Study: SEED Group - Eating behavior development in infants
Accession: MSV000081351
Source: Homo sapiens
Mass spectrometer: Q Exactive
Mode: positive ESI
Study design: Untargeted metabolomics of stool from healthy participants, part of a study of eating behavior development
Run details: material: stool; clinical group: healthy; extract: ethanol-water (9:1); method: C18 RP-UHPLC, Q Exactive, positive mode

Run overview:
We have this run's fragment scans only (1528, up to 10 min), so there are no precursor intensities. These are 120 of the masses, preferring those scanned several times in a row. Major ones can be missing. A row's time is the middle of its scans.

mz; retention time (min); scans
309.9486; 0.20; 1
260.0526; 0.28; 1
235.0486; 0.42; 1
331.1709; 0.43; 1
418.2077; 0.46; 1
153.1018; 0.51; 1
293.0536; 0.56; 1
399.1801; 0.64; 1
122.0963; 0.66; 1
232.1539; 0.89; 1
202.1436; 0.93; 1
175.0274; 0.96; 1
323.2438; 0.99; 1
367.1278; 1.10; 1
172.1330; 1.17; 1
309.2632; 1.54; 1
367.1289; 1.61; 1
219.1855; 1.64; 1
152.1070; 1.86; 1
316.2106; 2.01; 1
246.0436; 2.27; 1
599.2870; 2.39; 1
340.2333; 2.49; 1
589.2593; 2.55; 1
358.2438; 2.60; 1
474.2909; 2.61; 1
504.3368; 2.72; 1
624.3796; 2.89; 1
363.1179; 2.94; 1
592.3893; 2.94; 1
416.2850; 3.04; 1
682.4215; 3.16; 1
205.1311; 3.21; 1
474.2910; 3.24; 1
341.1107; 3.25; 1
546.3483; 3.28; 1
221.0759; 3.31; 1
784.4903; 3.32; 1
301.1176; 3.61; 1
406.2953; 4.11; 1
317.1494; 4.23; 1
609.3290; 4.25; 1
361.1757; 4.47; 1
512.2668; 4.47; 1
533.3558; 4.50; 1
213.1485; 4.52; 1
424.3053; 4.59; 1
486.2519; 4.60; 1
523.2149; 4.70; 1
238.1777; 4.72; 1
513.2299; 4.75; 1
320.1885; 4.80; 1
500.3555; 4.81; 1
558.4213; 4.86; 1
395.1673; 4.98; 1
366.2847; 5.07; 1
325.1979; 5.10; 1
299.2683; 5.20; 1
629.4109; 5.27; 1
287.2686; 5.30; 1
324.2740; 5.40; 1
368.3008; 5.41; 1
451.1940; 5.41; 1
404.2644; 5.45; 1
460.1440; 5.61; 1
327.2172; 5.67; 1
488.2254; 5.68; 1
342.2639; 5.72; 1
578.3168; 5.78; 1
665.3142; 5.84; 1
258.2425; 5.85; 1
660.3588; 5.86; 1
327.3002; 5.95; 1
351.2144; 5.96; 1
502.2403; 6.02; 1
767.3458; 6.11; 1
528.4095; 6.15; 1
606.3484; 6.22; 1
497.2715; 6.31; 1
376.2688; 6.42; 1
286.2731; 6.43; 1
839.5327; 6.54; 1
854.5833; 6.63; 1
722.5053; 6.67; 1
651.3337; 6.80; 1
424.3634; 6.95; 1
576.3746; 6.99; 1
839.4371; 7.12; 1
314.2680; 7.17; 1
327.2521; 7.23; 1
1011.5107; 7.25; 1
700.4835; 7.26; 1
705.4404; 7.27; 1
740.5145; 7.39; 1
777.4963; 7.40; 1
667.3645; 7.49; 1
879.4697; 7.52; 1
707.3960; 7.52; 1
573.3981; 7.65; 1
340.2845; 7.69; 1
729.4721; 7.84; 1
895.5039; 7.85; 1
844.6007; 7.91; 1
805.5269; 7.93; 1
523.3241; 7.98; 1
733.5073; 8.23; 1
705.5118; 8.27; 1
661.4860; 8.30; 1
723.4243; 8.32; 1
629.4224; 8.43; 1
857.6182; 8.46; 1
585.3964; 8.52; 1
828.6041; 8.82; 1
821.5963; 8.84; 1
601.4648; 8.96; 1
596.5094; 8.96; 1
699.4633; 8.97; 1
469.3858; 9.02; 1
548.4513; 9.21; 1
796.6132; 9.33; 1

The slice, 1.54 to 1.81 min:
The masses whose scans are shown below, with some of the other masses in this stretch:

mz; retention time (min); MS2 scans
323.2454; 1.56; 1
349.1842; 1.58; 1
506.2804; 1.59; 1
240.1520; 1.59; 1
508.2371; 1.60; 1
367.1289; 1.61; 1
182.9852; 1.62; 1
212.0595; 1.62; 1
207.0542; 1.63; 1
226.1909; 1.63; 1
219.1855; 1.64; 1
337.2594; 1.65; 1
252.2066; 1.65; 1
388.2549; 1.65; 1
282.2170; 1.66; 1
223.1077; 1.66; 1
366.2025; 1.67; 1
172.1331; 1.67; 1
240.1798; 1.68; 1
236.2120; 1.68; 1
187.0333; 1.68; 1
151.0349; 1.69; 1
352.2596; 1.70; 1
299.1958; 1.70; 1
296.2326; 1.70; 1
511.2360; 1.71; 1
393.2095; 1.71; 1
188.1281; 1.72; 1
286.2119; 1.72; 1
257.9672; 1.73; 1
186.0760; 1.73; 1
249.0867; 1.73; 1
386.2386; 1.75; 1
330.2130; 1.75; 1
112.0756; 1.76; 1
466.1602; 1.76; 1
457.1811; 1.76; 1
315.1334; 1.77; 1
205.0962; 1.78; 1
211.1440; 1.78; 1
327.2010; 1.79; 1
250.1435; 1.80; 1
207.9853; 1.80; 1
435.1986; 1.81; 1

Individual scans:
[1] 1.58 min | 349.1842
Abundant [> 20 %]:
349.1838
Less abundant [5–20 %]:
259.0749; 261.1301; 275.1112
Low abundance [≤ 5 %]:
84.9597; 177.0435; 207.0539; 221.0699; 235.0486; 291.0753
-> Reads as calcium adduct ion (CaC14H33N2O3S+). (p = 0.53)

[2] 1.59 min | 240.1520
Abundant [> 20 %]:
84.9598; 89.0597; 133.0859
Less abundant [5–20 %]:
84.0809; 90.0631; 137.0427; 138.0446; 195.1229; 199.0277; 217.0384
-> Low-mass fragments fit 84.0809 C5H10N+. Often a marker: 84.0809 (lysine or pipecolate immonium); isomers are possible. No formula scored well. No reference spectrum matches.

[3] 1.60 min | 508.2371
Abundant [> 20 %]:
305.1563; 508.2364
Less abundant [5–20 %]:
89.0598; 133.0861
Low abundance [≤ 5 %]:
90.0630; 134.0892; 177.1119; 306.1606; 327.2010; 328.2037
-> Likely formula C20H39NO12 ([M+Na]+, ion C20H39NNaO12+). (p = 0.83).
Structure candidates for C20H39NO12 [M+Na]+, most likely first:
- CC(=O)NC1C(OCCOCCOCCOCCOCCOCCO)OC(CO)C(O)C1O (in silico) 21%
- not listed 79%
Peak assignments:
- 89.0598: C4H9O2+
- 177.1119: C8H17O4+
- 305.1563: C12H26NaO7+
- 327.2010: C14H31O8+
- 508.2364: C20H39NNaO12+ precursor

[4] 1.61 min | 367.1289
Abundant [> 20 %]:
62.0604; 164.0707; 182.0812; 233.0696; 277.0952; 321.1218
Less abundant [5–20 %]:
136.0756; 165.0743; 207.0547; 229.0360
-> Ion formula probably C20H19N2O5+. (p = 0.55).
Peak assignments:
- 62.0604: C2H8NO+
- 136.0756: C8H10NO+
- 164.0707: C9H10NO2+
- 182.0812: C9H12NO3+
- 207.0547: C13H7N2O+
- 229.0360: C12H7NO4+•
- 277.0952: C14H15NO5+•

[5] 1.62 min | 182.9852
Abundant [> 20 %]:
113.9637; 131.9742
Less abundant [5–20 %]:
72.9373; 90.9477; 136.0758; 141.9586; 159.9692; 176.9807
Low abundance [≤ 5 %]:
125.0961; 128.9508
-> Reads as inorganic or metal-containing ion. (p = 0.80)

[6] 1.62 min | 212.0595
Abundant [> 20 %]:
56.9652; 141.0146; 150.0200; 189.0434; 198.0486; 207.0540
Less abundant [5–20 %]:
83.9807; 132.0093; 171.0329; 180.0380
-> No formula scored well. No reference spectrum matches.

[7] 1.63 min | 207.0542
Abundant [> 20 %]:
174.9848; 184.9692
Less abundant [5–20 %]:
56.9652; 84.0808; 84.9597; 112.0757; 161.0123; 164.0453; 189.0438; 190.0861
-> Reads as calcium adduct ion (CaC6H15O5+). (p = 0.53)

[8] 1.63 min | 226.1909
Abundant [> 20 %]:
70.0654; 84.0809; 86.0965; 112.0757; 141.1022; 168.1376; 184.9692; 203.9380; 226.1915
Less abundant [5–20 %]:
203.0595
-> Ion formula probably C12H24N3O+. This spectrum alone may not be enough to confirm it. (p = 0.61).
Peak assignments:
- 70.0654: C4H8N+
- 84.0809: C5H10N+
- 86.0965: C5H12N+
- 112.0757: C6H10NO+
- 141.1022: C7H13N2O+ (loss of C5H11N)
- 168.1376: C10H18NO+ (loss of C2H6N2)
- 226.1915: C12H24N3O+ precursor

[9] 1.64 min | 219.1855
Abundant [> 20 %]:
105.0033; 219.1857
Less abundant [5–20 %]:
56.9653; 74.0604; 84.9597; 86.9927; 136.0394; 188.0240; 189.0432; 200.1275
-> No formula scored well. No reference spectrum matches.

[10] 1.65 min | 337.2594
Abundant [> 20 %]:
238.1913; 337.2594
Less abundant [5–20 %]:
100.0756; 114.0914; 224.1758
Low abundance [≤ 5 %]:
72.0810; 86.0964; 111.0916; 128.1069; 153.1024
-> Ion formula probably C18H33N4O2+. (p = 0.66).
Structure candidates for C18H32N4O2 [M+H]+, most likely first:
- CC(=O)N1CCC(N2CCN3C(CN(C(C)=O)CC3(C)C)C2)CC1 46%
- not listed 54%
Peak assignments:
- 72.0810: C4H10N+
- 86.0964: C5H12N+
- 100.0756: C5H10NO+
- 111.0916: C6H11N2+
- 114.0914: C6H12NO+
- 128.1069: C7H14NO+
- 153.1024: C8H13N2O+
- 224.1758: C12H22N3O+
- 238.1913: C13H24N3O+ (loss of C5H9NO)
- 337.2594: C18H33N4O2+ precursor

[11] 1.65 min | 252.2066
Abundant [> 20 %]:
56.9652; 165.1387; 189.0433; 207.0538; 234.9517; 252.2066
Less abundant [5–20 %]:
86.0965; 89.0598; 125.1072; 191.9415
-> Low-mass fragments fit 165.1387 C10H17N2+, 125.1072 C7H13N2+, 86.0965 C5H12N+. Often a marker: 86.0965 (leucine or isoleucine immonium); isomers are possible. No formula scored well. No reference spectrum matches.

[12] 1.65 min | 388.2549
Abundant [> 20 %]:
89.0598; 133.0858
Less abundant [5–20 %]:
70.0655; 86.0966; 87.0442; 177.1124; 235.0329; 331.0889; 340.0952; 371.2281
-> Likely Octaethylene glycol, OCCOCCOCCOCCOCCOCCOCCOCCO (C16H34O9, [M+NH4]+). A better scan would help confirm this. (p = 0.77).
Structure candidates for C16H34O9 [M+NH4]+, most likely first:
- Octaethylene glycol, OCCOCCOCCOCCOCCOCCOCCOCCO 77%
- not listed 23%
Peak assignments:
- 87.0442: C4H7O2+
- 89.0598: C4H9O2+
- 177.1124: C8H17O4+
- 371.2281: C16H35O9+ (loss of NH3)

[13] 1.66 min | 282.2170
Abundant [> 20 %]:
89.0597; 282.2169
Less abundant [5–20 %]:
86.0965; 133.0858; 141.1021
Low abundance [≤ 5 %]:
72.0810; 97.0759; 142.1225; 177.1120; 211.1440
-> Low-mass fragments fit 142.1225 C8H16NO+, 141.1021 C7H13N2O+, 97.0759 C5H9N2+, 89.0597 C4H9O2+, 86.0965 C5H12N+, 72.0810 C4H10N+. Often a marker: 89.0597 (polyethylene glycol unit), 86.0965 (leucine or isoleucine immonium); isomers are possible. No formula scored well. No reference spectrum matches.

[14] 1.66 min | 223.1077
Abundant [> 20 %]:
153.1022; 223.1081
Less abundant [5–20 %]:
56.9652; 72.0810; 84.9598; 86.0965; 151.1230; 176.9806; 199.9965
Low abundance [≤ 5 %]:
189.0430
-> Ion formula probably C11H15N2O3+. A better scan would help confirm this. (p = 0.71).
Peak assignments:
- 72.0810: C4H10N+
- 86.0965: C5H12N+
- 151.1230: C9H15N2+ (loss of C2O3)
- 153.1022: C8H13N2O+ (loss of C3H2O2)
- 223.1081: C11H15N2O3+ precursor

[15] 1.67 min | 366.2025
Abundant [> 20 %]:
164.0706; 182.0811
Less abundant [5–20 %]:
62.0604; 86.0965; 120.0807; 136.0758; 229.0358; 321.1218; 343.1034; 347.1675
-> Tentatively Thr-Phe-Val, CC(C)C(NC(=O)C(Cc1ccccc1)NC(=O)C(N)C(C)O)C(=O)O or a related isomer (C18H27N3O5, [M+H]+). A better scan would help confirm this. (p = 0.50).
Peak assignments:
- 62.0604: C2H8NO+
- 86.0965: C5H12N+
- 120.0807: C8H10N+
- 136.0758: C8H10NO+
- 164.0706: C9H10NO2+
- 182.0811: C9H12NO3+

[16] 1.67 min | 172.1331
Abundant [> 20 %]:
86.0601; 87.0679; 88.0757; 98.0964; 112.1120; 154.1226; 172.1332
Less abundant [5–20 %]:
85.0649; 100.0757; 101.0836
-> Likely formula C9H17NO2 ([M+H]+, ion C9H18NO2+). (p = 0.85).
Peak assignments:
- 85.0649: C5H9O+ (loss of C4H9NO)
- 86.0601: C4H8NO+ (loss of C5H10O)
- 88.0757: C4H10NO+ (loss of C5H8O)
- 98.0964: C6H12N+ (loss of C3H6O2)
- 100.0757: C5H10NO+ (loss of C4H8O)
- 112.1120: C7H14N+ (loss of C2H4O2)
- 154.1226: C9H16NO+ (loss of H2O)
- 172.1332: C9H18NO2+ precursor

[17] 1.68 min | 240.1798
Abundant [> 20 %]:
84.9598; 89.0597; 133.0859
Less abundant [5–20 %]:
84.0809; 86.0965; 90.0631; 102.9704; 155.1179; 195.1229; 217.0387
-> Likely formula C10H22O5 ([M+NH4]+, ion C10H26NO5+). (p = 0.74). Class: Organooxygen compounds. A better scan would help confirm this.
Structure candidates for C10H22O5 [M+NH4]+, most likely first:
- 3,6,9,12-Tetraoxatetradecan-1-ol, CCOCCOCCOCCOCCO 36%
- not listed 64%
Peak assignments:
- 89.0597: C4H9O2+
- 195.1229: C8H19O5+ (loss of C2H7N)

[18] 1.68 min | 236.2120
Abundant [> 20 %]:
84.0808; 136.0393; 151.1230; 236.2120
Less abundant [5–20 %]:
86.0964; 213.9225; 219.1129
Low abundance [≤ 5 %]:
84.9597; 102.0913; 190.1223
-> The ion is C14H26N3+. A better scan would help confirm this. (p = 0.97).
Peak assignments:
- 84.0808: C5H10N+
- 86.0964: C5H12N+
- 151.1230: C9H15N2+ (loss of C5H11N)
- 236.2120: C14H26N3+ precursor

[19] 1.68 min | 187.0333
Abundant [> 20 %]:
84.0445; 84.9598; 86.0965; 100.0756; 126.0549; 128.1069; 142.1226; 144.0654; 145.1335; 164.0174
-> Low-mass fragments fit 84.0445 C4H6NO+. Often a marker: 84.0445 (glutamate or glutamine fragment); isomers are possible. No formula scored well. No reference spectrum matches.

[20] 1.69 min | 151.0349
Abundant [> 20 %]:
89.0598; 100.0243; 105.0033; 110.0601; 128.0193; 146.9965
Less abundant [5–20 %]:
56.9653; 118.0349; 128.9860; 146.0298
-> Reads as magnesium adduct ion (MgC5H7N2O2+). A better scan would help confirm this. (p = 0.77)

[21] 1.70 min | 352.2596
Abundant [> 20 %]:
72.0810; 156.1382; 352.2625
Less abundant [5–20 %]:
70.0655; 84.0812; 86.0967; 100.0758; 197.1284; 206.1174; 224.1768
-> Tentative formulas, best first: C19H34N3O3+ 0.52. If right, neutral C19H33N3O3, [M+H]+. Under C19H34N3O3+: peaks explained: 206.1174 C12H16NO2+, 197.1284 C10H17N2O2+, 156.1382 C9H18NO+, 100.0758 C5H10NO+, 86.0967 C5H12N+, 84.0812 C5H10N+, 72.0810 C4H10N+, 70.0655 C4H8N+. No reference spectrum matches.

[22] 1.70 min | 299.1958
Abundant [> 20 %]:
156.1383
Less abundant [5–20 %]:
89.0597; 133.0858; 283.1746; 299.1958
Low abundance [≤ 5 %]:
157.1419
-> Ion formula probably C15H27N2O4+. (p = 0.64). Class: Carboxylic acids and derivatives.
Peak assignments:
- 156.1383: C9H18NO+
- 299.1958: C15H27N2O4+ precursor

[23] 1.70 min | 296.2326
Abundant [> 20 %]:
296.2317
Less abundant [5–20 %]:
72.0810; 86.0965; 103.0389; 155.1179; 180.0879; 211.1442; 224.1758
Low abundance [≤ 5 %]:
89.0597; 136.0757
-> Low-mass fragments fit 155.1179 C8H15N2O+, 136.0757 C8H10NO+, 89.0597 C4H9O2+, 86.0965 C5H12N+, 72.0810 C4H10N+. Often a marker: 136.0757 (tyrosine immonium), 89.0597 (polyethylene glycol unit), 86.0965 (leucine or isoleucine immonium); isomers are possible. No formula scored well. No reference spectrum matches.

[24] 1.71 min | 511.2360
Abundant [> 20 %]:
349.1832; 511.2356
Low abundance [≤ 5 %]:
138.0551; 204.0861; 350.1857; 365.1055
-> Neutral losses: C6H10O5 to 349.1832. Low-mass fragments fit 138.0551 C7H8NO2+. No formula scored well. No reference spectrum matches.

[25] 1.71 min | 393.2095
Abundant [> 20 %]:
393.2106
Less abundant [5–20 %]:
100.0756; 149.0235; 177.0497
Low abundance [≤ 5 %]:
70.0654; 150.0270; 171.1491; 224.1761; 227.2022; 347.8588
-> Comes out with scan 12, and together they fit one molecule, C16H34O9, as [M+NH4]+ there and [M+Na]+ here. Without that clue: Low-mass fragments fit 171.1491 C9H19N2O+, 100.0756 C5H10NO+, 70.0654 C4H8N+. Often a marker: 70.0654 (proline immonium); isomers are possible. No formula scored well. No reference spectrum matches.

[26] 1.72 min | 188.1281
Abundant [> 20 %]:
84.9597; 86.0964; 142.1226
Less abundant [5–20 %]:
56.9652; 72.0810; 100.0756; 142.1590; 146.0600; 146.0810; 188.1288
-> Likely formula C9H17NO3 ([M+H]+, ion C9H18NO3+). (p = 0.81).
Peak assignments:
- 72.0810: C4H10N+
- 86.0964: C5H12N+
- 100.0756: C5H10NO+ (loss of C4H8O2)
- 142.1226: C8H16NO+ (loss of CH2O2)
- 146.0810: C6H12NO3+ (loss of C3H6)
- 188.1288: C9H18NO3+ precursor

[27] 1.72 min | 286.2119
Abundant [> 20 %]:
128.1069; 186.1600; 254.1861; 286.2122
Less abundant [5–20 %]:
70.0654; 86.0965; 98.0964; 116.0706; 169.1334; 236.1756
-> Ion formula probably C14H28N3O3+. (p = 0.53).
Peak assignments:
- 70.0654: C4H8N+
- 86.0965: C5H12N+
- 98.0964: C6H12N+
- 116.0706: C5H10NO2+
- 128.1069: C7H14NO+
- 169.1334: C9H17N2O+
- 186.1600: C9H20N3O+
- 236.1756: C13H22N3O+
- 254.1861: C13H24N3O2+ (loss of CH4O)
- 286.2122: C14H28N3O3+ precursor

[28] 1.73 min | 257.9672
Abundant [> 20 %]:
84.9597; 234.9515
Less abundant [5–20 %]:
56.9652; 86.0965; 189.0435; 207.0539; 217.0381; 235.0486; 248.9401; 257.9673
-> Reads as inorganic or metal-containing ion. (p = 0.80)

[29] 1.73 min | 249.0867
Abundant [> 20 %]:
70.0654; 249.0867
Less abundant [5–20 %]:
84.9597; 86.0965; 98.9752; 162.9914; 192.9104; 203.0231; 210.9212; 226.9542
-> Likely formula C12H12N2O4 ([M+H]+, ion C12H13N2O4+).

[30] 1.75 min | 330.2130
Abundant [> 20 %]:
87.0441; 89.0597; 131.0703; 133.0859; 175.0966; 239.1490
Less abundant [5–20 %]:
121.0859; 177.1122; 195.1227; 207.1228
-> Likely formula C13H28O8 ([M+NH4]+, ion C13H32NO8+). (p = 0.78).
Structure candidates for C13H28O8 [M+NH4]+, most likely first:
- OCCOCCOCCOCCOCCOCC(O)CO 6%
- COC(O)COCCOCCOCCOCCOCCO 5%
- not listed 89%
Peak assignments:
- 87.0441: C4H7O2+
- 89.0597: C4H9O2+
- 121.0859: C5H13O3+
- 131.0703: C6H11O3+
- 175.0966: C8H15O4+
- 177.1122: C8H17O4+
- 195.1227: C8H19O5+
- 239.1490: C10H23O6+ (loss of C3H9NO2)

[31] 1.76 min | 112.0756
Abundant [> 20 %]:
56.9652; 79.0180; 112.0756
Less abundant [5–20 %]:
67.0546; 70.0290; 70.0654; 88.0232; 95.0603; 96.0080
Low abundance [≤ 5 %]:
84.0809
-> The ion is C6H10NO+.

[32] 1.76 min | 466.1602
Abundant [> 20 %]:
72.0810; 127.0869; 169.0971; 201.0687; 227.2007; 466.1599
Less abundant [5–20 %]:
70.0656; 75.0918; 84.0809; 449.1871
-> Low-mass fragments fit 169.0971 C8H13N2O2+, 127.0869 C6H11N2O+, 84.0809 C5H10N+, 75.0918 C3H11N2+, 72.0810 C4H10N+, 70.0656 C4H8N+. Often a marker: 84.0809 (lysine or pipecolate immonium), 70.0656 (proline immonium); isomers are possible. No formula scored well. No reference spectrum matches.

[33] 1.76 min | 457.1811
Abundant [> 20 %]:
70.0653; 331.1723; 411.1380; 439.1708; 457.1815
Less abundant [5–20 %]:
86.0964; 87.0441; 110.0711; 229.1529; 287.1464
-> Neutral losses: H2O to 439.1708. Tentative formulas, best first: C19H26N6NaO6+ 0.81. If right, neutral C19H26N6O6, [M+Na]+. Under C19H26N6NaO6+: fragments: 439.1708 C19H24N6NaO5+, 411.1380 C17H20N6NaO5+, 331.1723 C12H23N6O5+, 110.0711 C5H8N3+, 87.0441 C4H7O2+, 86.0964 C5H12N+, 70.0653 C4H8N+. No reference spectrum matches.

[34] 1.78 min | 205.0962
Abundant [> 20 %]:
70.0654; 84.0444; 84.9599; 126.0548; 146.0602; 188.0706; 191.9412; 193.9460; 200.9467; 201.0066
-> Neutral losses: NH3 to 188.0706. Low-mass fragments fit 126.0548 C6H8NO2+, 84.0444 C4H6NO+, 70.0654 C4H8N+. Often a marker: 84.0444 (glutamate or glutamine fragment), 70.0654 (proline immonium); isomers are possible. Tentative formulas, best first: C11H13N2O2+ 0.47. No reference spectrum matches.

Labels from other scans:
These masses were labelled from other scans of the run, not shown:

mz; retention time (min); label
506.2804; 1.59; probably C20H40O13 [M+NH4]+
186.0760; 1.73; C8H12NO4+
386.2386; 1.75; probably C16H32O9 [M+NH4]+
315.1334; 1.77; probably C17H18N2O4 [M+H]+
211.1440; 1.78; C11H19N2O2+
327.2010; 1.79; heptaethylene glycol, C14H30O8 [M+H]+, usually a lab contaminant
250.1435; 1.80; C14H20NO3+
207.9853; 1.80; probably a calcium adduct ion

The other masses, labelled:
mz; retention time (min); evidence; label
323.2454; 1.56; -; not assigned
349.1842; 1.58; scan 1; probably a calcium adduct ion
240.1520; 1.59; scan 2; not assigned
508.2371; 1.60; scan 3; probably C20H39NO12 [M+Na]+
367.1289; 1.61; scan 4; tentatively C20H19N2O5+
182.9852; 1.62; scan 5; probably an inorganic or metal-containing ion
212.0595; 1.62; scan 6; not assigned
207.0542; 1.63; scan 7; probably a calcium adduct ion
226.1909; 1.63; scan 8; tentatively C12H24N3O+
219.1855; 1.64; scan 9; not assigned
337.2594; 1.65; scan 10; tentatively C18H33N4O2+
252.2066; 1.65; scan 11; not assigned
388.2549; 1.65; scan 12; likely Octaethylene glycol, C16H34O9 [M+NH4]+, usually a lab contaminant
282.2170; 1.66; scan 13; not assigned
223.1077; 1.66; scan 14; tentatively C11H15N2O3+
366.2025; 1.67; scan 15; tentatively Thr-Phe-Val or an isomer, C18H27N3O5 [M+H]+
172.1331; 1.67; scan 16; probably C9H17NO2 [M+H]+
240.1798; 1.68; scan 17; probably C10H22O5 [M+NH4]+
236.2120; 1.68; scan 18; probably C14H26N3+
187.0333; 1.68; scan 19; not assigned
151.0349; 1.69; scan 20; probably a magnesium adduct ion
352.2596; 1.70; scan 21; not assigned
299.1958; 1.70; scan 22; tentatively C15H27N2O4+
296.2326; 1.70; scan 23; not assigned
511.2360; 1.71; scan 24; not assigned
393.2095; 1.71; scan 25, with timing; probably [M+Na]+ of the molecule that gives 388.2549 (likely Octaethylene glycol), usually a lab contaminant
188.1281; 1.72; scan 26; probably C9H17NO3 [M+H]+
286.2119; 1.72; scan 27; tentatively C14H28N3O3+
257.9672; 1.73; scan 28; probably an inorganic or metal-containing ion
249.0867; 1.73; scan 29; probably C12H12N2O4 [M+H]+
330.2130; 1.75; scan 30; probably C13H28O8 [M+NH4]+
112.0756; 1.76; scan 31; probably C6H10NO+
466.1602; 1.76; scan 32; not assigned
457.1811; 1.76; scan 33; not assigned
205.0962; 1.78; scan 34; not assigned
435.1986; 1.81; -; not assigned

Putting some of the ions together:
- At 1.65 min, 2 masses probably come from one molecule, likely Octaethylene glycol (C16H34O9), usually a lab contaminant: 388.2549 [M+NH4]+ and 393.2095 [M+Na]+.